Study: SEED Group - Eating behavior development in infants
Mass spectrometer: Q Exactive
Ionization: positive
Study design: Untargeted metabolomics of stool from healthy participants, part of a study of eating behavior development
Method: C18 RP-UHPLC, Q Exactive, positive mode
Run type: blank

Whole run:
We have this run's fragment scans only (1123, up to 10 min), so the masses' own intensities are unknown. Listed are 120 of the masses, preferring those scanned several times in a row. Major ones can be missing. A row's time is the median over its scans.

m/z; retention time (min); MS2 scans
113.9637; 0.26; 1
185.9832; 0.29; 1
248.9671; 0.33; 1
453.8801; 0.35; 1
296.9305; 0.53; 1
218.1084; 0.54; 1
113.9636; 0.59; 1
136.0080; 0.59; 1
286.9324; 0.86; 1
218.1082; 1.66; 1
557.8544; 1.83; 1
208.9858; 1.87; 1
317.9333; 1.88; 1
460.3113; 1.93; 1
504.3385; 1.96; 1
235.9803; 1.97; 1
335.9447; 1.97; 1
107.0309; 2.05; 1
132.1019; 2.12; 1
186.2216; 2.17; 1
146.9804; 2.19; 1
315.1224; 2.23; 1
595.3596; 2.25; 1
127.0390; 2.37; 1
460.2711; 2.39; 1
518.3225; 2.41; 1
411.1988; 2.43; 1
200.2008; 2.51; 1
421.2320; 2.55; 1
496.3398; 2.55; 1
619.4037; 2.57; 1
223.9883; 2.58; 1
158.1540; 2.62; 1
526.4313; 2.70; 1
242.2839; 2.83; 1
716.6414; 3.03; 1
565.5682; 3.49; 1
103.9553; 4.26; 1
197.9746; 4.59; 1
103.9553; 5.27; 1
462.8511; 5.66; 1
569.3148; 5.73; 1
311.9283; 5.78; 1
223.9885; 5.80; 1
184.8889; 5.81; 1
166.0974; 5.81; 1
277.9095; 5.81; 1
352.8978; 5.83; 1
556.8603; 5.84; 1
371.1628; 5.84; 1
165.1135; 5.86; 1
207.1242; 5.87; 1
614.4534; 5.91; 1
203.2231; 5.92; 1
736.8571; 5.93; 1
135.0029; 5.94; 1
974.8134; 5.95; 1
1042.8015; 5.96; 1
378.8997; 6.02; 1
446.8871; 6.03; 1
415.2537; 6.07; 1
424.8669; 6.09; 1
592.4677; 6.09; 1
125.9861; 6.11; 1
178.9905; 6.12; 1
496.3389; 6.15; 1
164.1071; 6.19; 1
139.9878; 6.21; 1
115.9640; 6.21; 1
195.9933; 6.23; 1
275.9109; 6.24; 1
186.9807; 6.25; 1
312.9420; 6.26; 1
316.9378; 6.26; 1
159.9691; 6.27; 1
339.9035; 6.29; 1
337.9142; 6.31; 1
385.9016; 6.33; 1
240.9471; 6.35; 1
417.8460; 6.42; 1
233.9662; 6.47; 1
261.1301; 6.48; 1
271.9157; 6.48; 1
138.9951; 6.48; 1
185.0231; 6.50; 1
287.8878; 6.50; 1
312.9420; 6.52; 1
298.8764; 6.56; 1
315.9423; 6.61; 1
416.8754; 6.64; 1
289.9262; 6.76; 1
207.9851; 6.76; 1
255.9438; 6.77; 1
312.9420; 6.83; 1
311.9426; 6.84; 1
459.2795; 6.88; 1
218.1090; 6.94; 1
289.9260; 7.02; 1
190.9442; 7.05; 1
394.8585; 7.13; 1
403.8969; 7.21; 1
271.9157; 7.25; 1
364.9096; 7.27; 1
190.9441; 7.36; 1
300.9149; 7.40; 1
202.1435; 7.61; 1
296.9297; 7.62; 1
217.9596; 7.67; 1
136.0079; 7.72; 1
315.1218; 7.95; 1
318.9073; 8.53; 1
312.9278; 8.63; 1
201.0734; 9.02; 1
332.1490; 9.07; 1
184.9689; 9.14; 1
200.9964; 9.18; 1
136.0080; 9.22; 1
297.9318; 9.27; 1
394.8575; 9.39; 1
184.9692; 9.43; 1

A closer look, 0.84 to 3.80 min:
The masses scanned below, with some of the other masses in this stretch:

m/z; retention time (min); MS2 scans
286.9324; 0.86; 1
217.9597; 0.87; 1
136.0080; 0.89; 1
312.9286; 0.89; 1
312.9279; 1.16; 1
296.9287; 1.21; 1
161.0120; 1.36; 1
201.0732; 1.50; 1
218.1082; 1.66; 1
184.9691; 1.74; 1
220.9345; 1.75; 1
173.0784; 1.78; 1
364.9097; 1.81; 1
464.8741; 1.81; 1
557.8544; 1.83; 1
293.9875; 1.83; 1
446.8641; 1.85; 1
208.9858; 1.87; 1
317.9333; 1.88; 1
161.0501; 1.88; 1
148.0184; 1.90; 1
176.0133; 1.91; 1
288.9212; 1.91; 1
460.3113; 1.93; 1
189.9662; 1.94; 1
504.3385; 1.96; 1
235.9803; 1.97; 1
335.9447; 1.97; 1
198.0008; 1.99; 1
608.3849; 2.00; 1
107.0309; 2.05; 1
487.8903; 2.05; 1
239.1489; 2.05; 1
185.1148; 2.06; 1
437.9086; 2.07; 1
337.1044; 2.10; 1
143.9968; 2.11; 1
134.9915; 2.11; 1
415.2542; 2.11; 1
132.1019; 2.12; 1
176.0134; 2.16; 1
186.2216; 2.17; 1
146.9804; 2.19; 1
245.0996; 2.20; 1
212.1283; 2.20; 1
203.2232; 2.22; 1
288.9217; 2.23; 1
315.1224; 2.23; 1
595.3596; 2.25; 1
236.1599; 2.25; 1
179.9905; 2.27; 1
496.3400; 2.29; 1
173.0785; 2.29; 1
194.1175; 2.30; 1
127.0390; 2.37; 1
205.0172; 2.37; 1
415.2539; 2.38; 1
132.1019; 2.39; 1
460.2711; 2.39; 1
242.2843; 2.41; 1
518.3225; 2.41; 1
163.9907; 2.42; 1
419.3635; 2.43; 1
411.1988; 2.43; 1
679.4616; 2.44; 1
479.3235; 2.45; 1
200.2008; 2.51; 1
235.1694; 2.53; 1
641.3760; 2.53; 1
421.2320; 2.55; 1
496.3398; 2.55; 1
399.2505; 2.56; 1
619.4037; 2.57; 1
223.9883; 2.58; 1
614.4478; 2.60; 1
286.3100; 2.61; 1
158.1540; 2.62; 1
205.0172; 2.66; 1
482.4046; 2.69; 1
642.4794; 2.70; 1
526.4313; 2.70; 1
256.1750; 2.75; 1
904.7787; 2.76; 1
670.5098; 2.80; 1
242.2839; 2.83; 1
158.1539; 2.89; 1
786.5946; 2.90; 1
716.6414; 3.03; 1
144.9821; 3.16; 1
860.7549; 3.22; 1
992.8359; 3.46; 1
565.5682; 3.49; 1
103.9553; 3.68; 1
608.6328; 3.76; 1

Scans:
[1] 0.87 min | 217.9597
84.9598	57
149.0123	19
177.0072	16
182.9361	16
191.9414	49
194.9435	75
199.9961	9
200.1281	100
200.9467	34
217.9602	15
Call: Reads as inorganic or metal-containing ion.

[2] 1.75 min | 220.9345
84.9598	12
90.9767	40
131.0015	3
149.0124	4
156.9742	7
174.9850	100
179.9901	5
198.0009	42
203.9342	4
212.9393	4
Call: Reads as inorganic or metal-containing ion.

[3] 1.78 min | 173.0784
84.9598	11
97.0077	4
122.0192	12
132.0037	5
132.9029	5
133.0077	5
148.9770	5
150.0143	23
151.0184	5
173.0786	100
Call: Best ion formula, uncertain: C6H14NaO4+. Another ion of the same compound would help confirm this.

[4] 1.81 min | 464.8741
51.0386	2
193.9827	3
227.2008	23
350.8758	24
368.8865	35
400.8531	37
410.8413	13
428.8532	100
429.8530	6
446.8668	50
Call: Reads as inorganic or metal-containing ion.

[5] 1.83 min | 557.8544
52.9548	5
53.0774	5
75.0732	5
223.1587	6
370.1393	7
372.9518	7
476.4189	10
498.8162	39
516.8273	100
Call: Reads as inorganic or metal-containing ion.

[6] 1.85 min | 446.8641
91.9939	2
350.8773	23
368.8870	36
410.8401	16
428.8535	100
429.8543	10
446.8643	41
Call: Reads as inorganic or metal-containing ion.

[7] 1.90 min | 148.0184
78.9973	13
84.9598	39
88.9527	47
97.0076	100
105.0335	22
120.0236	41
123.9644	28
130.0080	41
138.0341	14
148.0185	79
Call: Precursor loses H2O to 130.0080, CO to 120.0236. Formula: undetermined. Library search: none.

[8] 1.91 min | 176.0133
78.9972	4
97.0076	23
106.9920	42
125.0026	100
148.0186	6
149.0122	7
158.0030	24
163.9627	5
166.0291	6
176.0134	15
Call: Probably not a sample metabolite as such: calcium adduct ion, CaC6H6N3O+.

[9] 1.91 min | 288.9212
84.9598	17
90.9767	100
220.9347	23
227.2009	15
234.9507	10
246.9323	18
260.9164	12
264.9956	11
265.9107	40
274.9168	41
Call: Reads as inorganic or metal-containing ion.

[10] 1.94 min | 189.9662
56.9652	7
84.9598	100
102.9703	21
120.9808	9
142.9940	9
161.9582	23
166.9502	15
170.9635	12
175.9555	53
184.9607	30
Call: Reads as inorganic or metal-containing ion.

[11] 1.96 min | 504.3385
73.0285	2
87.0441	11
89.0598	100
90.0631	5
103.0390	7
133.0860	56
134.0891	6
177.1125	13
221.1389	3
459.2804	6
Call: Tentatively CCOCCOCCOCCOCCOCCOCCOCCOCCOCCOCCO (C22H46O11, [M+NH4]+). Class: Organooxygen compounds.
Peak formulas, by exact mass: 87.0441 C4H7O2+; 89.0598 C4H9O2+; 103.0390 C4H7O3+; 133.0860 C6H13O3+; 177.1125 C8H17O4+; 459.2804 C20H43O11+ (loss of C2H7N)
Ranked candidates for C22H46O11 [M+NH4]+: CCOCCOCCOCCOCCOCCOCCOCCOCCOCCOCCO: 0.63; OCCOCCOCCOCCOCCCCOCCOCCOCCOCCOCCO: 0.03; something else: 0.34

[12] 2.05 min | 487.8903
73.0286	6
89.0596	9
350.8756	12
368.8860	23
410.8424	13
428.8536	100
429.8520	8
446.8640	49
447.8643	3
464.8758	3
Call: Reads as inorganic or metal-containing ion.

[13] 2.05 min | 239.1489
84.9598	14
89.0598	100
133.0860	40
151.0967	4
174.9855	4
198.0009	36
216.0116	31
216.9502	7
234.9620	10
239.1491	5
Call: Likely pentaethylene glycol, OCCOCCOCCOCCOCCO (C10H22O6, [M+H]+). This scan alone may not settle the call.
Peak formulas, by exact mass: 89.0598 C4H9O2+ (*CCOCCO); 133.0860 C6H13O3+ (*CCOCCOCCO); 239.1491 precursor
Ranked candidates for C10H22O6 [M+H]+: pentaethylene glycol, OCCOCCOCCOCCOCCO: 0.81; something else: 0.19

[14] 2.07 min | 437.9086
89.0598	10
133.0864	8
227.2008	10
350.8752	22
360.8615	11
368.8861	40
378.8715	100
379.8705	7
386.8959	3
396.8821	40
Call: Reads as inorganic or metal-containing ion.

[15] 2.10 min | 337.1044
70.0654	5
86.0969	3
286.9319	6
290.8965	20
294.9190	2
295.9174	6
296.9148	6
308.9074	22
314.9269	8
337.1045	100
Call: Fragments with one fitting formula: 86.0969 C5H12N+, 70.0654 C4H8N+. Formula: undetermined. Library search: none.

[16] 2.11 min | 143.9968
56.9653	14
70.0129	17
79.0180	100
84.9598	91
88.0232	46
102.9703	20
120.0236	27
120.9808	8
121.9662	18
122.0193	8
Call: Reads as inorganic or metal-containing ion. This scan alone may not settle the call.

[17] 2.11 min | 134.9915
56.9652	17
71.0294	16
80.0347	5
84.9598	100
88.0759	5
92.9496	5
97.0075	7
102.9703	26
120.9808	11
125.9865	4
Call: Reads as inorganic or metal-containing ion. This scan alone may not settle the call.

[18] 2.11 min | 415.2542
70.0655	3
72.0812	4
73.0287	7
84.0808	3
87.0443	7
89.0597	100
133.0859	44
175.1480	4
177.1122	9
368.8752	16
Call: [M+H]+ of C18H38O10; probably Nonaethylene glycol, OCCOCCOCCOCCOCCOCCOCCOCCOCCO or a near isomer.
Peak formulas, by exact mass: 73.0287 C3H5O2+; 87.0443 C4H7O2+; 89.0597 C4H9O2+; 133.0859 C6H13O3+; 177.1122 C8H17O4+
Ranked candidates for C18H38O10 [M+H]+: Nonaethylene glycol, OCCOCCOCCOCCOCCOCCOCCOCCOCCO: 0.43; something else: 0.57

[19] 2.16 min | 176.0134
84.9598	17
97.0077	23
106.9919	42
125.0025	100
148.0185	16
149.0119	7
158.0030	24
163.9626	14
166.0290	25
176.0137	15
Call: Probably not a sample metabolite as such: calcium adduct ion, CaC6H6N3O+.

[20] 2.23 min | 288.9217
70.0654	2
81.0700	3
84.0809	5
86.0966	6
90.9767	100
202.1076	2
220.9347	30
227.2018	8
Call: Fragments with one fitting formula: 86.0966 C5H12N+, 84.0809 C5H10N+. Formula: undetermined. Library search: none.

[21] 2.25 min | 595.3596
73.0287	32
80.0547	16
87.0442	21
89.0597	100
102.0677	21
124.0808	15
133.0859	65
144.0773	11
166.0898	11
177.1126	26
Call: Fragments with one fitting formula: 133.0859 C6H13O3+, 89.0597 C4H9O2+, 87.0442 C4H7O2+, 73.0287 C3H5O2+. Formula: undetermined. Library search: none.

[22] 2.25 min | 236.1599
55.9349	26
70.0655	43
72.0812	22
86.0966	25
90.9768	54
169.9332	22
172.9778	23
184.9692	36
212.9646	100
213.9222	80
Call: Fragments with one fitting formula: 86.0966 C5H12N+, 72.0812 C4H10N+, 70.0655 C4H8N+. Formula: undetermined. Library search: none.

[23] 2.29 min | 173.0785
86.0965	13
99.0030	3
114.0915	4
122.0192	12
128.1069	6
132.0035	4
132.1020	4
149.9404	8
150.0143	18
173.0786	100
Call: Formula: undetermined. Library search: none.

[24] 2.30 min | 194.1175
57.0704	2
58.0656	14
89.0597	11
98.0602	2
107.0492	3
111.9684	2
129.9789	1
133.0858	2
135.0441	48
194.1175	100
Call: Tentatively (4-carboxyphenyl)methyl-trimethylazanium, C[N+](C)(C)Cc1ccc(C(=O)O)cc1 (C11H16NO2, [M]+).
Peak formulas, by exact mass: 58.0656 C3H8N+; 98.0602 C5H8NO+ (loss of C6H8O); 107.0492 C7H7O+ (loss of C4H9NO); 135.0441 C8H7O2+ (loss of C3H9N); 194.1175 precursor
Ranked candidates for C11H16NO2 [M]+: (4-carboxyphenyl)methyl-trimethylazanium, C[N+](C)(C)Cc1ccc(C(=O)O)cc1: 0.56; (3-carboxyphenyl)methyl-trimethylazanium, C[N+](C)(C)Cc1cccc(C(=O)O)c1: 0.06; something else: 0.38

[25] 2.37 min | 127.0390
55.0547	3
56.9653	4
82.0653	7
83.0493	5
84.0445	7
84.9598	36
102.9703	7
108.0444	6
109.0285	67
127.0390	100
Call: Ion formula C6H7O3+; adduct and structure open.
Peak formulas, by exact mass: 55.0547 C4H7+ (loss of C2O3); 83.0493 C5H7O+ (loss of CO2); 109.0285 C6H5O2+ (loss of H2O); 127.0390 precursor

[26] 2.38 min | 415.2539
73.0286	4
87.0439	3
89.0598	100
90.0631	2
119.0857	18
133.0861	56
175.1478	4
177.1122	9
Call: Likely Nonaethylene glycol, OCCOCCOCCOCCOCCOCCOCCOCCOCCO (C18H38O10, [M+H]+).
Peak formulas, by exact mass: 89.0598 C4H9O2+ (*CCOCCO); 119.0857 C9H11+; 133.0861 C6H13O3+ (*CCOCCOCCO); 177.1122 C8H17O4+ (*CCOCCOCCOCCO)
Ranked candidates for C18H38O10 [M+H]+: Nonaethylene glycol, OCCOCCOCCOCCOCCOCCOCCOCCOCCO: 0.89; something else: 0.11

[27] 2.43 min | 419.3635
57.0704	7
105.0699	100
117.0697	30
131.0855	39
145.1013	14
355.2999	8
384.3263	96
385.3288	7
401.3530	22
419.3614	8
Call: Likely formula C26H46N2O2 ([M+H]+, ion C26H47N2O2+).
Peak formulas, by exact mass: 57.0704 C4H9+; 105.0699 C8H9+; 117.0697 C9H9+; 131.0855 C10H11+; 145.1013 C11H13+; 355.2999 C25H39O+; 384.3263 C26H42NO+ (loss of H2O + NH3); 401.3530 C26H45N2O+ (loss of H2O); 419.3614 precursor

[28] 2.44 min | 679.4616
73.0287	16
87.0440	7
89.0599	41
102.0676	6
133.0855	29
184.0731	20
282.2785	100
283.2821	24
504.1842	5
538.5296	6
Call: Best ion formula, uncertain: C33H68NaO12+. Another ion of the same compound would help confirm this. Some main peaks are unassigned, so the spectrum may be mixed.

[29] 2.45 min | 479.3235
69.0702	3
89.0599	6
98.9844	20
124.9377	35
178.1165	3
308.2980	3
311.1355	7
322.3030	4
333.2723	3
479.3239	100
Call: Fragments with one fitting formula: 89.0599 C4H9O2+, 69.0702 C5H9+. Formula: undetermined. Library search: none.

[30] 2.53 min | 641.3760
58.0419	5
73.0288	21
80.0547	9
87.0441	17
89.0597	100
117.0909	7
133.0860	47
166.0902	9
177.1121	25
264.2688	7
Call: Fragments with one fitting formula: 133.0860 C6H13O3+, 89.0597 C4H9O2+, 87.0441 C4H7O2+, 73.0288 C3H5O2+. Formula: undetermined. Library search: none.

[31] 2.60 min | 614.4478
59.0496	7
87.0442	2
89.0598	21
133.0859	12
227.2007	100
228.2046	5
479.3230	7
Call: [M+NH4]+ of C30H60O11; probably CCCCCCCCCCCC(=O)OCCOCCOCCOCCOCCOCCOCCOCCOCCO or a near isomer.
Peak formulas, by exact mass: 59.0496 C3H7O+; 89.0598 C4H9O2+; 133.0859 C6H13O3+; 227.2007 C14H27O2+

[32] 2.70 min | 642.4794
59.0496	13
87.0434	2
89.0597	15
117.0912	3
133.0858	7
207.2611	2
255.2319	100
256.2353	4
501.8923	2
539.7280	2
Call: [M+NH4]+ of C32H64O11; a weak lead is CCCCCCCCCCCCCC(=O)OCCOCCOCCOCCOCCOCCOCCOCCOCCO or something close to it.
Peak formulas, by exact mass: 59.0496 C3H7O+; 89.0597 C4H9O2+; 133.0858 C6H13O3+; 255.2319 C16H31O2+

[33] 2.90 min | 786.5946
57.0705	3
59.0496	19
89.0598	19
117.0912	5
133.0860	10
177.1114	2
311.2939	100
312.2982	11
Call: Likely formula C40H80O13 ([M+NH4]+, ion C40H84NO13+).
Peak formulas, by exact mass: 59.0496 C3H7O+; 89.0598 C4H9O2+; 117.0912 C6H13O2+; 133.0860 C6H13O3+; 311.2939 C20H39O2+
Ranked candidates for C40H80O13 [M+NH4]+: CCCCCCCCCCCCCCCCCC(=O)OCCOCCOCCOCCOCCOCCOCCOCCOCCOCCOCCO: 0.54; something else: 0.46

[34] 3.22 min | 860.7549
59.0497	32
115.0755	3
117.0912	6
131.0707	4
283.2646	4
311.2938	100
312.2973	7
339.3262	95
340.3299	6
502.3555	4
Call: Fragments with one fitting formula: 117.0912 C6H13O2+, 59.0497 C3H7O+. Formula: undetermined. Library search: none.

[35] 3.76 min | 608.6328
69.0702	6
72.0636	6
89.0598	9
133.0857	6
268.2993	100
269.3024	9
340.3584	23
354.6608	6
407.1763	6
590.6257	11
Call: Likely formula C40H81NO2 ([M+H]+, ion C40H82NO2+).
Peak formulas, by exact mass: 69.0702 C5H9+; 268.2993 C18H38N+; 340.3584 C22H46NO+; 590.6257 C40H80NO+ (loss of H2O)

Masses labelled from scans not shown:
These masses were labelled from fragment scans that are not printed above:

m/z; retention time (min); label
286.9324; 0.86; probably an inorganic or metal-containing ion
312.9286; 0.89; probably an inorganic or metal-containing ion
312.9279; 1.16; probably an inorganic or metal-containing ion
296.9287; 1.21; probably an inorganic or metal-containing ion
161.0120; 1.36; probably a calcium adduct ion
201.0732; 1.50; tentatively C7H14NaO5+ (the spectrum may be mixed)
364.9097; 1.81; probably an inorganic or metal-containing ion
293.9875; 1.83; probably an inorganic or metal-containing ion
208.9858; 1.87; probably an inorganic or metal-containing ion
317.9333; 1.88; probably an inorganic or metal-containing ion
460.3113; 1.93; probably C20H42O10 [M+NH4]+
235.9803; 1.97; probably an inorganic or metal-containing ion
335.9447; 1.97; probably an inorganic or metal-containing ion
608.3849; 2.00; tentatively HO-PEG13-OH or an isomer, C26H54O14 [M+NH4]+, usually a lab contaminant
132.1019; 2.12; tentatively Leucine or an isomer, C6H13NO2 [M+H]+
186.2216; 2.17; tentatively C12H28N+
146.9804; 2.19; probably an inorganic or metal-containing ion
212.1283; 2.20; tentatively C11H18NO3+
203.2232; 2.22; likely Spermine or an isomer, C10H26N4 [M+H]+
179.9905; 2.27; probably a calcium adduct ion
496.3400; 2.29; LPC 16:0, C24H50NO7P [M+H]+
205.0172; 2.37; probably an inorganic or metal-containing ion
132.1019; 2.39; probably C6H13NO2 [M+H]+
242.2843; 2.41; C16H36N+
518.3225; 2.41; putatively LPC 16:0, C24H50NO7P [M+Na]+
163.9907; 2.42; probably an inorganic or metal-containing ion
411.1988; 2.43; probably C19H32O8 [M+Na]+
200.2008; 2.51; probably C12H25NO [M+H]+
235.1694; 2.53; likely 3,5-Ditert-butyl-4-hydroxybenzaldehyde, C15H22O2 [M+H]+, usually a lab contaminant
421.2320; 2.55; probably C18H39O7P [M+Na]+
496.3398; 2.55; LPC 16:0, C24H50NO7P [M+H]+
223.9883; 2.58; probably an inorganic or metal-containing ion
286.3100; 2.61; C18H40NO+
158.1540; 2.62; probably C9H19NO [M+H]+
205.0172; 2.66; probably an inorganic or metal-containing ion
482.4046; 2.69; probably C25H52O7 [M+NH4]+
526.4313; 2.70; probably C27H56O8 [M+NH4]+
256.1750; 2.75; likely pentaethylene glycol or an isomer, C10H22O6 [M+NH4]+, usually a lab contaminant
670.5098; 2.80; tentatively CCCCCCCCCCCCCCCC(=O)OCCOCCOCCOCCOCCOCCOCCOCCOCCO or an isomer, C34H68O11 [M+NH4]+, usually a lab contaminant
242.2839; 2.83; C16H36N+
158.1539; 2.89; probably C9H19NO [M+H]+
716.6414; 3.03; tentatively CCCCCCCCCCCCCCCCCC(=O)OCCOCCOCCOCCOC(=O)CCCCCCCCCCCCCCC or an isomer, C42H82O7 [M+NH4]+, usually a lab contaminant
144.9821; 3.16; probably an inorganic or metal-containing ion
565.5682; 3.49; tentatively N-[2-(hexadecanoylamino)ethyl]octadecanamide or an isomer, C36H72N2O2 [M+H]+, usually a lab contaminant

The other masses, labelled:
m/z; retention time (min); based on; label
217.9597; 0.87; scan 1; probably an inorganic or metal-containing ion
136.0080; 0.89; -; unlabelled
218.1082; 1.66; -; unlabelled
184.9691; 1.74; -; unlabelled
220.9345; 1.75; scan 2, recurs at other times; probably an inorganic or metal-containing ion (perhaps background, or a peak's tail)
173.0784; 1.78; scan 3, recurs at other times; tentatively C6H14NaO4+ (perhaps background, or a peak's tail)
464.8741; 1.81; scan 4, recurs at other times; probably an inorganic or metal-containing ion (perhaps background, or a peak's tail)
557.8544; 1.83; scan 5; probably an inorganic or metal-containing ion
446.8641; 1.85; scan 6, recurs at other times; probably an inorganic or metal-containing ion (perhaps background, or a peak's tail)
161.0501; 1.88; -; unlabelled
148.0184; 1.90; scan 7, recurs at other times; unlabelled (perhaps background, or a peak's tail)
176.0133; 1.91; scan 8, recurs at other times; probably a calcium adduct ion (perhaps background, or a peak's tail)
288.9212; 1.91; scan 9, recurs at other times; probably an inorganic or metal-containing ion (perhaps background, or a peak's tail)
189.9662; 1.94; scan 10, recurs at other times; probably an inorganic or metal-containing ion (perhaps background, or a peak's tail)
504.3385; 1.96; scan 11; tentatively CCOCCOCCOCCOCCOCCOCCOCCOCCOCCOCCO, C22H46O11 [M+NH4]+, usually a lab contaminant
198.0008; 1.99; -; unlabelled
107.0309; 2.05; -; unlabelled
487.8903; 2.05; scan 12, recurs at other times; probably an inorganic or metal-containing ion (perhaps background, or a peak's tail)
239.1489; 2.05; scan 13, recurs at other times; likely pentaethylene glycol, C10H22O6 [M+H]+, usually a lab contaminant (perhaps background, or a peak's tail)
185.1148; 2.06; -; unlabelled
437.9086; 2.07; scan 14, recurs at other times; probably an inorganic or metal-containing ion (perhaps background, or a peak's tail)
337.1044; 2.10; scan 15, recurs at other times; unlabelled (perhaps background, or a peak's tail)
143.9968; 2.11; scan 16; probably an inorganic or metal-containing ion
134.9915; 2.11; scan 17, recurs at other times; probably an inorganic or metal-containing ion (perhaps background, or a peak's tail)
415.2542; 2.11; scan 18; likely Nonaethylene glycol or an isomer, C18H38O10 [M+H]+, usually a lab contaminant
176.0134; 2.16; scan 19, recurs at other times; probably a calcium adduct ion (perhaps background, or a peak's tail)
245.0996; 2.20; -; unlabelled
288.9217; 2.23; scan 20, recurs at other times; unlabelled (perhaps background, or a peak's tail)
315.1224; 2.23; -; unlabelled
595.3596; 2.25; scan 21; unlabelled
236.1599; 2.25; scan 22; unlabelled
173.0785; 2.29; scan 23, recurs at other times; unlabelled (perhaps background, or a peak's tail)
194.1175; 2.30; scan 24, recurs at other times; tentatively (4-carboxyphenyl)methyl-trimethylazanium, C11H16NO2 [M]+, usually a lab contaminant (perhaps background, or a peak's tail)
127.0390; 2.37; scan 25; C6H7O3+
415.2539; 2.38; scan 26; likely Nonaethylene glycol, C18H38O10 [M+H]+, usually a lab contaminant
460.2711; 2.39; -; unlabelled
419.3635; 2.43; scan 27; probably C26H46N2O2 [M+H]+
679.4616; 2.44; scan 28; tentatively C33H68NaO12+ (the spectrum may be mixed)
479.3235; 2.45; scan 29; unlabelled
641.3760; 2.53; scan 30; unlabelled
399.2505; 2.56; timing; probably [M+H]+ of the molecule that gives 421.2320 (C18H39O7P)
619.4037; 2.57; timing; probably [M+Na]+ of the molecule that gives 614.4478 (likely CCCCCCCCCCCC(=O)OCCOCCOCCOCCOCCOCCOCCOCCOCCO or an isomer), usually a lab contaminant
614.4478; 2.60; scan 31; likely CCCCCCCCCCCC(=O)OCCOCCOCCOCCOCCOCCOCCOCCOCCO or an isomer, C30H60O11 [M+NH4]+, usually a lab contaminant
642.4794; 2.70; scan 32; tentatively CCCCCCCCCCCCCC(=O)OCCOCCOCCOCCOCCOCCOCCOCCOCCO or an isomer, C32H64O11 [M+NH4]+, usually a lab contaminant
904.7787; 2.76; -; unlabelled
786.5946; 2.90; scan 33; probably C40H80O13 [M+NH4]+
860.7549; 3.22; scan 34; unlabelled
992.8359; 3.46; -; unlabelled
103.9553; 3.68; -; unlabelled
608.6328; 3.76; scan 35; probably C40H81NO2 [M+H]+

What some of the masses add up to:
- At 2.55 min, 2 masses probably come from one molecule, C18H39O7P: 421.2320 [M+Na]+ and 399.2505 [M+H]+.
- At 2.60 min, 2 masses probably come from one molecule, likely CCCCCCCCCCCC(=O)OCCOCCOCCOCCOCCOCCOCCOCCOCCO or an isomer (C30H60O11), usually a lab contaminant: 614.4478 [M+NH4]+ and 619.4037 [M+Na]+.